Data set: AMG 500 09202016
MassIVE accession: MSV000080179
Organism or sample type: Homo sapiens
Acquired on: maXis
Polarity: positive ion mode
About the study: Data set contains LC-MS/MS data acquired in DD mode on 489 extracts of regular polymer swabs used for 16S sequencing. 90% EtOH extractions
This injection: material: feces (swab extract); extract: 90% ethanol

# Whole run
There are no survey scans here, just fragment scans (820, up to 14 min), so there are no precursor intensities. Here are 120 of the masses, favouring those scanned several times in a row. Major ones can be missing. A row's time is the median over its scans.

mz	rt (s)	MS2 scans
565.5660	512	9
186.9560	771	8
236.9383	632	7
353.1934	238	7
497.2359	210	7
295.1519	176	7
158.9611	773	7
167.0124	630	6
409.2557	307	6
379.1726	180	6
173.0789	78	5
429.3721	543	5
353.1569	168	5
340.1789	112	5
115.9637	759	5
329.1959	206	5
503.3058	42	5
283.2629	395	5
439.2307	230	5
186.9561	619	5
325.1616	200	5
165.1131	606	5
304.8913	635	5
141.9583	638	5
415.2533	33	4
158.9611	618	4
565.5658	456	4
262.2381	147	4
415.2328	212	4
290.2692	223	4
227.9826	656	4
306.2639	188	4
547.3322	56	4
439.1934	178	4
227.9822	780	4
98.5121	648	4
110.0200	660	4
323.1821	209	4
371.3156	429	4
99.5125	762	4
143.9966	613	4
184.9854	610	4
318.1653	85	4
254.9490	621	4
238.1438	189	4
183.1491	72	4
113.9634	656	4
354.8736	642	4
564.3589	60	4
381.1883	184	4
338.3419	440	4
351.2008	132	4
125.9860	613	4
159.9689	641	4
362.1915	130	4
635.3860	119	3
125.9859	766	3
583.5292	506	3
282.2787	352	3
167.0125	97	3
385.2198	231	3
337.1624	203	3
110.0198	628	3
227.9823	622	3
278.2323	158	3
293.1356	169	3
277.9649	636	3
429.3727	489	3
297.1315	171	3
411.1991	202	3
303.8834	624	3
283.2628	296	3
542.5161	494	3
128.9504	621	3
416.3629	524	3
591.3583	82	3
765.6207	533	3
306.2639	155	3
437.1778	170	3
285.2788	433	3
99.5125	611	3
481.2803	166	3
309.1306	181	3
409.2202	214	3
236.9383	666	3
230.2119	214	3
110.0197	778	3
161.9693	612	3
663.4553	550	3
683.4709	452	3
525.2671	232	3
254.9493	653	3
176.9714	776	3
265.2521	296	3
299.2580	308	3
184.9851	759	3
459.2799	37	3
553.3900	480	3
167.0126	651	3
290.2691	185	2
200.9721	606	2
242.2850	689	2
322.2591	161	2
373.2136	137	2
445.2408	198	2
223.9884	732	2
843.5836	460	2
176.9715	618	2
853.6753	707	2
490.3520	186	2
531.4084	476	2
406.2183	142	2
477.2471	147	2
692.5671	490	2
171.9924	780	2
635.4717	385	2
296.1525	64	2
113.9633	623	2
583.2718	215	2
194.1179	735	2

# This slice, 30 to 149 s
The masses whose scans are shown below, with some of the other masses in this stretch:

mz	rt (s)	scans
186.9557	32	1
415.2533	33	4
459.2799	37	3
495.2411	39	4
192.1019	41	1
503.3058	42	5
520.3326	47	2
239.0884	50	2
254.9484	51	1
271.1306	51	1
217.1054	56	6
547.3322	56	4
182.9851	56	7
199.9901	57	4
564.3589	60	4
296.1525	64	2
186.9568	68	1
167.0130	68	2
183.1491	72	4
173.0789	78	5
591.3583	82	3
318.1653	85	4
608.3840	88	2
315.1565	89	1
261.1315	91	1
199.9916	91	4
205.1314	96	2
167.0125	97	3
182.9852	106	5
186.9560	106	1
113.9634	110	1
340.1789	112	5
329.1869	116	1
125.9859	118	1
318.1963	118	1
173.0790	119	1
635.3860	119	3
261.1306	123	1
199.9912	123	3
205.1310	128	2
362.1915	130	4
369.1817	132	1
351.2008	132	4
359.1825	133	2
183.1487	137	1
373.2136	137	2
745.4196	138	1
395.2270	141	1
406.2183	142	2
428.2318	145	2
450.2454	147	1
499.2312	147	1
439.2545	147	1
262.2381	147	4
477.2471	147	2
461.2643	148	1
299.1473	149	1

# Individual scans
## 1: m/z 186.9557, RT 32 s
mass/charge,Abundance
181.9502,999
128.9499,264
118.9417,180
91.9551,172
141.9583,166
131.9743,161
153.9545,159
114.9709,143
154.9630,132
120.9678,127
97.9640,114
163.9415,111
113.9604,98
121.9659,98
Reads as inorganic or metal-containing ion. This scan alone may not settle the call. Confidence 0.78.

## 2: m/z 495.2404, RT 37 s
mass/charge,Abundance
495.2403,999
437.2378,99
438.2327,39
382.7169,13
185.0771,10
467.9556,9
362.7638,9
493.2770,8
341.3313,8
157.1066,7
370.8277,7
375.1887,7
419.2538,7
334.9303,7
Best ion formula, uncertain: C20H40NaO12+. This scan alone may not settle the call. Confidence 0.66.
Peaks: 185.0771 C7H14NaO4+ | 495.2403 C20H40NaO12+ (precursor)

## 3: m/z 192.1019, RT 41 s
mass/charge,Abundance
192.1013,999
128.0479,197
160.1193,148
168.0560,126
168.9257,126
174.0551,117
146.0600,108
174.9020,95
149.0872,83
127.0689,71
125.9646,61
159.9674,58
Best ion formula, uncertain: C11H14NO2+.

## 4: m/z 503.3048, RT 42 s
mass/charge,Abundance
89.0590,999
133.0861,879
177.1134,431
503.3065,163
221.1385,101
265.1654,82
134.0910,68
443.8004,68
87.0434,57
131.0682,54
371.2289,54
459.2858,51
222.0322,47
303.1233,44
[M+H]+ of C22H46O12, probably undecaethylene glycol, OCCOCCOCCOCCOCCOCCOCCOCCOCCOCCOCCO. Confidence 0.78. Likely class: Organooxygen compounds. This scan alone may not settle the call.
Chance of each structure for C22H46O12 [M+H]+: undecaethylene glycol, OCCOCCOCCOCCOCCOCCOCCOCCOCCOCCOCCO: 78% | other: 22%
Peaks: 87.0434 C4H7O2+ | 89.0590 C4H9O2+ from *CCOCCO | 133.0861 C6H13O3+ from *CCOCCOCCO | 221.1385 C10H21O5+ from *CCOCCOCCOCCOCCO | 265.1654 C12H25O6+ from *CCOCCOCCOCCOCCOCCO | 371.2289 C16H35O9+ from *OCCOCCOCCOCCOCCOCCOCCOCCO | 503.3065 C22H47O12+ (precursor)

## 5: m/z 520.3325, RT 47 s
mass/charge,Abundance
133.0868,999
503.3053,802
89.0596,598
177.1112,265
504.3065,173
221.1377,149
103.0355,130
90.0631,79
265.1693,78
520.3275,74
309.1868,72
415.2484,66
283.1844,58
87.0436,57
Comes out with scan 4, and the two masses fit one molecule, C22H46O12, as [M+H]+ there and [M+NH4]+ here. The ion is then C22H50NO12+.
Peaks: 87.0436 C4H7O2+ | 89.0596 C4H9O2+ | 177.1112 C8H17O4+ | 221.1377 C10H21O5+ | 503.3053 C22H47O12+ (NH3 lost) | 520.3275 C22H50NO12+ (precursor)

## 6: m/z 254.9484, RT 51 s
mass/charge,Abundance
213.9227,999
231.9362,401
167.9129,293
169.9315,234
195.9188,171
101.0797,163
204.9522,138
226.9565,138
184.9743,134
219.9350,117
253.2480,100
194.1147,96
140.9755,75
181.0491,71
Best ion formula, uncertain: C7H6Cl3N2O2+.

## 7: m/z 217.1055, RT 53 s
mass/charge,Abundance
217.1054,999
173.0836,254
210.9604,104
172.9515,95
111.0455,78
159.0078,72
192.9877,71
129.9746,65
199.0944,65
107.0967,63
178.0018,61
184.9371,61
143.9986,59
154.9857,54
The ion is C10H17O5+. This scan alone may not settle the call.

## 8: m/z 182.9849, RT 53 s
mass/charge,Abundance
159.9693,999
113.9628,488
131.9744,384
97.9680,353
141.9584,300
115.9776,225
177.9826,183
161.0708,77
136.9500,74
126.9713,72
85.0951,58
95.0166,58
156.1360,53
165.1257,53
Reads as inorganic or metal-containing ion. Confidence 0.80.

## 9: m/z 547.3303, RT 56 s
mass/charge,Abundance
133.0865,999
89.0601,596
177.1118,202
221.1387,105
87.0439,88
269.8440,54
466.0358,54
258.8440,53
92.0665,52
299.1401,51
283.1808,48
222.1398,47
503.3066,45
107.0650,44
[M+H]+ of C24H50O13, probably dodecaethylene glycol, OCCOCCOCCOCCOCCOCCOCCOCCOCCOCCOCCOCCO. Confidence 0.83. Likely class: Organooxygen compounds.
Chance of each structure for C24H50O13 [M+H]+: dodecaethylene glycol, OCCOCCOCCOCCOCCOCCOCCOCCOCCOCCOCCOCCO: 83% | OCCOCCOCCOCCOCCOCCCCOCCOCCOCCOCCOCCOO: 5% | other: 12%
Peaks: 87.0439 C4H7O2+ | 89.0601 C4H9O2+ from *CCOCCO | 133.0865 C6H13O3+ from *CCOCCOCCO | 177.1118 C8H17O4+ from *CCOCCOCCOCCO | 221.1387 C10H21O5+ from *CCOCCOCCOCCOCCO | 503.3066 C22H47O12+ (C2H4O lost)

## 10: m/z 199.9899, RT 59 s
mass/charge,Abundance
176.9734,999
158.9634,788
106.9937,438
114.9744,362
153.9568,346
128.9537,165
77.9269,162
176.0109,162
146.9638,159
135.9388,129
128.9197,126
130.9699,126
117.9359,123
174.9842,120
Reads as inorganic or metal-containing ion. This scan alone may not settle the call. Confidence 0.77.

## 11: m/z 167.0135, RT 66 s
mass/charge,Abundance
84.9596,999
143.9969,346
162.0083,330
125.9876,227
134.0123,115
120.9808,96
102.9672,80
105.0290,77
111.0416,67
Reads as inorganic or metal-containing ion. Confidence 0.80.

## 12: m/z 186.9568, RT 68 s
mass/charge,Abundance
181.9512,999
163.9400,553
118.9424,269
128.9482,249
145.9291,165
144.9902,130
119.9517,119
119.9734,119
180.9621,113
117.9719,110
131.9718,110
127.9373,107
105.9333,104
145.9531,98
Reads as inorganic or metal-containing ion. Confidence 0.80.

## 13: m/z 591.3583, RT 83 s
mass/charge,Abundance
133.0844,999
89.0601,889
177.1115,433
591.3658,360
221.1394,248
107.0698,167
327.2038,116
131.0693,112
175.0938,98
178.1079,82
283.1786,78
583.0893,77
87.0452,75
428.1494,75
The ion is C26H55O14+. Confidence 0.96. Likely class: Organooxygen compounds. This scan alone may not settle the call.
Peaks: 89.0601 C4H9O2+ | 107.0698 C4H11O3+ | 131.0693 C6H11O3+ | 177.1115 C8H17O4+ | 221.1394 C10H21O5+

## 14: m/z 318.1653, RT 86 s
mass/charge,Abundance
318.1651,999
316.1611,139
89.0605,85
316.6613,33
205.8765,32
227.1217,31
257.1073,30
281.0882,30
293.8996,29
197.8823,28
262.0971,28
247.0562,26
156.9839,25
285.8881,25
Best ion formula, uncertain: C16H25NNaO4+. This ion alone may not settle the call.

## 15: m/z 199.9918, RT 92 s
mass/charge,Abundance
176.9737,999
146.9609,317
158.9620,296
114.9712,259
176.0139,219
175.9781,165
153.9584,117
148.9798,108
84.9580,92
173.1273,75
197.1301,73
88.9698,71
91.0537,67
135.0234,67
Reads as inorganic or metal-containing ion. Confidence 0.80.

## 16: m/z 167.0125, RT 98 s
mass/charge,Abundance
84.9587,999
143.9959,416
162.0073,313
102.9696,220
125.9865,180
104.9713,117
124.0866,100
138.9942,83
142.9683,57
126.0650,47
Reads as calcium adduct ion (CaC5H7N2O2+). Confidence 0.89.

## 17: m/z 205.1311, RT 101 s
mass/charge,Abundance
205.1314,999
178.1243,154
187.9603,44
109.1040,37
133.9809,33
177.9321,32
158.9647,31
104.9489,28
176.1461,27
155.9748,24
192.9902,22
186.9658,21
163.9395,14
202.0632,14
The ion is C10H18N2NaO+. This scan alone may not settle the call.

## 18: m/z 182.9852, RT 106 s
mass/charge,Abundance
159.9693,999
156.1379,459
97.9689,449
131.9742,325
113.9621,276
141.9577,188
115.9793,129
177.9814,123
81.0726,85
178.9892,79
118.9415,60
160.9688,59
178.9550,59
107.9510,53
Reads as inorganic or metal-containing ion. Confidence 0.80.

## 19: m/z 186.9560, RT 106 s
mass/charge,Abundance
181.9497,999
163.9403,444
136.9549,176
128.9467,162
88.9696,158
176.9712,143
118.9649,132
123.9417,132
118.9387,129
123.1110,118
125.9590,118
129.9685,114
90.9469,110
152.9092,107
Reads as inorganic or metal-containing ion. This scan alone may not settle the call. Confidence 0.78.

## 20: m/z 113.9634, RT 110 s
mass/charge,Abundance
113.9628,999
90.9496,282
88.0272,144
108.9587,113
Reads as iron adduct ion (FeC2H4NO+). This scan alone may not settle the call. Confidence 0.93.

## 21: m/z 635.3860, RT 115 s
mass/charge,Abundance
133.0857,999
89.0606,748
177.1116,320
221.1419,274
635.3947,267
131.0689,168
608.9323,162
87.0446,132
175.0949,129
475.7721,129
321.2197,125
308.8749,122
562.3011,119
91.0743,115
[M+H]+ of C28H58O15, probably HO-PEG14-OH, OCCOCCOCCOCCOCCOCCOCCOCCOCCOCCOCCOCCOCCOCCO. Confidence 0.83. Likely class: Organooxygen compounds.
Chance of each structure for C28H58O15 [M+H]+: HO-PEG14-OH, OCCOCCOCCOCCOCCOCCOCCOCCOCCOCCOCCOCCOCCOCCO: 83% | other: 17%
Peaks: 87.0446 C4H7O2+ | 89.0606 C4H9O2+ from *CCOCCO | 91.0743 C4H11O2+ from *CCOCCO | 133.0857 C6H13O3+ from *CCOCCOCCO | 177.1116 C8H17O4+ from *CCOCCOCCOCCO | 321.2197 C23H29O+

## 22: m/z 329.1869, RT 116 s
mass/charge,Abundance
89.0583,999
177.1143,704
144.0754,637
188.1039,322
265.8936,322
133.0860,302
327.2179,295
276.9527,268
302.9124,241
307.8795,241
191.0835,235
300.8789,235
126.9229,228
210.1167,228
Best ion formula, uncertain: C19H25N2O3+. This scan alone may not settle the call. Much of the strong signal is not assigned to this ion.

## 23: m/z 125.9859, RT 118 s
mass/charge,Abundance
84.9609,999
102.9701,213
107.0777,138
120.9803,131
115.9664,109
Reads as calcium adduct ion (CaC3H4NO2+). Confidence 0.89.

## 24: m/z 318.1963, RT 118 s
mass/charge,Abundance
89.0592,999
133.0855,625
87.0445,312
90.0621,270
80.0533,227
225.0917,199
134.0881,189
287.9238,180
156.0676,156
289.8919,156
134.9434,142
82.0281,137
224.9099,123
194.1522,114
Not annotated.

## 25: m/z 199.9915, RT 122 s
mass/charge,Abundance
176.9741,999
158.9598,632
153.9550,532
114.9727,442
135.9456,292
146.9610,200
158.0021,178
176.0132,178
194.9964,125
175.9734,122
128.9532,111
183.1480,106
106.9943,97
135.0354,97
Reads as inorganic or metal-containing ion. Confidence 0.80.

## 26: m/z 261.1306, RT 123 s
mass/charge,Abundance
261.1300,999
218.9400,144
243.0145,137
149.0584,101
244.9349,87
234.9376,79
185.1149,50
The ion is C10H22NaO6+. This ion alone may not settle the call.

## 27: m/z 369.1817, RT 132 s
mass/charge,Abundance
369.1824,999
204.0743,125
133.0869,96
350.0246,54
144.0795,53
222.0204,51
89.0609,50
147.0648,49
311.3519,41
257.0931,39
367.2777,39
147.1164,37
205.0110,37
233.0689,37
Best ion formula, uncertain: C21H25N2O4+.

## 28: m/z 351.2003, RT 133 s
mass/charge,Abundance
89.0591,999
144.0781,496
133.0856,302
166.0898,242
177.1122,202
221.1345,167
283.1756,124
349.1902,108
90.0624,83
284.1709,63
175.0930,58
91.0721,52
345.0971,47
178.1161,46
Best ion formula, uncertain: C16H31O8+. This scan alone may not settle the call. Confidence 0.67.
Chance of each structure for C16H30O8 [M+H]+: OCCOCCOCCOCC#CCOCCOCCOCCO: 6% | C#COCCOCCOCCOCCOCCOCCOCCO: 4% | other: 90%
Peaks: 89.0591 C4H9O2+ | 133.0856 C6H13O3+ | 177.1122 C8H17O4+ (C8H14O4 lost) | 283.1756 C12H27O7+ (C4H4O lost)

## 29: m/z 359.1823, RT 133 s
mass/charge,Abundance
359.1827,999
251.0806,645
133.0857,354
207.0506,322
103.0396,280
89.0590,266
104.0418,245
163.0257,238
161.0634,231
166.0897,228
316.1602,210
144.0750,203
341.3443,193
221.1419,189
No confident match or formula.

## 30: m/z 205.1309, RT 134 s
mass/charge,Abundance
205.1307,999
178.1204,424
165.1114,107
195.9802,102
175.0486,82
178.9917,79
C10H18N2NaO+; most likely C10H18N2O as [M+Na]+. No structure assigned. This ion alone may not settle the call. Confidence 0.82.
Peaks: 178.1204 C9H17NNaO+ (HCN lost) | 205.1307 C10H18N2NaO+ (precursor)

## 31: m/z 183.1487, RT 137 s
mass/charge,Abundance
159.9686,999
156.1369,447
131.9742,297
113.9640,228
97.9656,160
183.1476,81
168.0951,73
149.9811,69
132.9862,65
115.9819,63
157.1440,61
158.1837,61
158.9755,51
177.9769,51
The ion is C10H19N2O+. This scan alone may not settle the call. Much of the strong signal is not assigned to this ion.

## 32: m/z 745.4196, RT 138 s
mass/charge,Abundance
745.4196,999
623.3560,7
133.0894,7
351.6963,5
Best ion formula, uncertain: C32H66NaO17+. This ion alone may not settle the call.

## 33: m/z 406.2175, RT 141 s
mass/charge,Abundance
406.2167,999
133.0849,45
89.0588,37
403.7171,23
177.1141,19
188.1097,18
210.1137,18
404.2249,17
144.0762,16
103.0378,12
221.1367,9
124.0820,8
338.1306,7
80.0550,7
No confident match or formula.

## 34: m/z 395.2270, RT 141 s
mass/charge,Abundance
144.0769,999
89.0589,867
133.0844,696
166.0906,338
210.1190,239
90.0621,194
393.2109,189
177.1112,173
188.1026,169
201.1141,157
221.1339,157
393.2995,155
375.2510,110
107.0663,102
Best ion formula, uncertain: C18H35O9+. This scan alone may not settle the call.

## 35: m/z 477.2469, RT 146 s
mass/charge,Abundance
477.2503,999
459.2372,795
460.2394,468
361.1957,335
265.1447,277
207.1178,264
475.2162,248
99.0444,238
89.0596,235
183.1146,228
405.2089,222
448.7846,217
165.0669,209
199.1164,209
Best ion formula, uncertain: C26H37O8+. This scan alone may not settle the call.

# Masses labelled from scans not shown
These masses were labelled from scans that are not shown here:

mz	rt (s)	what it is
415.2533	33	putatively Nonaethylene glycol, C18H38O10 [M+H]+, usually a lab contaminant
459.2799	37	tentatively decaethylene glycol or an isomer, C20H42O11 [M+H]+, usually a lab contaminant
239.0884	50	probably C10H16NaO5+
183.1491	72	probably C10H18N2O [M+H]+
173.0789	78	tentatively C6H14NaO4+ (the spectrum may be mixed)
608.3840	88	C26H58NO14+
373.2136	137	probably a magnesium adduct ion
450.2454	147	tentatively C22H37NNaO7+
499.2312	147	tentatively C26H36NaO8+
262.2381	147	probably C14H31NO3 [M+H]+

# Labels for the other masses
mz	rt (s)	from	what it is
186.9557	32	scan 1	probably an inorganic or metal-containing ion
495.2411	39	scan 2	tentatively C20H40NaO12+
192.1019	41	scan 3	tentatively C11H14NO2+
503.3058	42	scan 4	likely undecaethylene glycol, C22H46O12 [M+H]+, usually a lab contaminant
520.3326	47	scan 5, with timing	probably [M+NH4]+ of the molecule that gives 503.3058 (likely undecaethylene glycol), usually a lab contaminant
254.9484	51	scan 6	tentatively C7H6Cl3N2O2+
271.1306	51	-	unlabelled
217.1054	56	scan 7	probably C10H17O5+
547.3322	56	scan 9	likely dodecaethylene glycol, C24H50O13 [M+H]+, usually a lab contaminant
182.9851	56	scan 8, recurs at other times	probably an inorganic or metal-containing ion (perhaps background, or a peak's tail)
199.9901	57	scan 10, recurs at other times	probably an inorganic or metal-containing ion (perhaps background, or a peak's tail)
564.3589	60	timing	probably [M+NH4]+ of the molecule that gives 547.3322 (likely dodecaethylene glycol), usually a lab contaminant
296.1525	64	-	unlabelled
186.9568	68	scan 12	probably an inorganic or metal-containing ion
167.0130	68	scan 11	probably an inorganic or metal-containing ion
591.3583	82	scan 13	probably C26H55O14+, in a PEG-type series, so probably a contaminant
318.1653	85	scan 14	tentatively C16H25NNaO4+
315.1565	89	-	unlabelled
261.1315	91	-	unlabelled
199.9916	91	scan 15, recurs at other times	probably an inorganic or metal-containing ion (perhaps background, or a peak's tail)
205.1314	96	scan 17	probably C10H18N2NaO+
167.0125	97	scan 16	probably a calcium adduct ion
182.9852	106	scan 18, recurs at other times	probably an inorganic or metal-containing ion (perhaps background, or a peak's tail)
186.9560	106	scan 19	probably an inorganic or metal-containing ion
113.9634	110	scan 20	probably an iron adduct ion
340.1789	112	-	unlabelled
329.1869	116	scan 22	tentatively C19H25N2O3+ (the spectrum may be mixed)
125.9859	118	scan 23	probably a calcium adduct ion
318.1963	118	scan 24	unlabelled
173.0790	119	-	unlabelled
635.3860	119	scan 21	likely HO-PEG14-OH, C28H58O15 [M+H]+, usually a lab contaminant
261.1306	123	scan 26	probably C10H22NaO6+
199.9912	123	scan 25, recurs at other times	probably an inorganic or metal-containing ion (perhaps background, or a peak's tail)
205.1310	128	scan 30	probably C10H18N2O [M+Na]+
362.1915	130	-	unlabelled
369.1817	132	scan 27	tentatively C21H25N2O4+
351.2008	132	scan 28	tentatively C16H31O8+
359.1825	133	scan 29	unlabelled
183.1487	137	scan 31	probably C10H19N2O+ (the spectrum may be mixed)
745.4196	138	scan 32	tentatively C32H66NaO17+
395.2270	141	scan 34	tentatively C18H35O9+
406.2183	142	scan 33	unlabelled
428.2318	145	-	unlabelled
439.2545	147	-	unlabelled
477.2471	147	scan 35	tentatively C26H37O8+
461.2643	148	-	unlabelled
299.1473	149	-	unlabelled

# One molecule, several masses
- At 42 s, 2 masses probably come from one molecule, likely undecaethylene glycol (C22H46O12), usually a lab contaminant: 503.3058 [M+H]+ and 520.3326 [M+NH4]+.
- At 56 s, 2 masses probably come from one molecule, likely dodecaethylene glycol (C24H50O13), usually a lab contaminant: 547.3322 [M+H]+ and 564.3589 [M+NH4]+.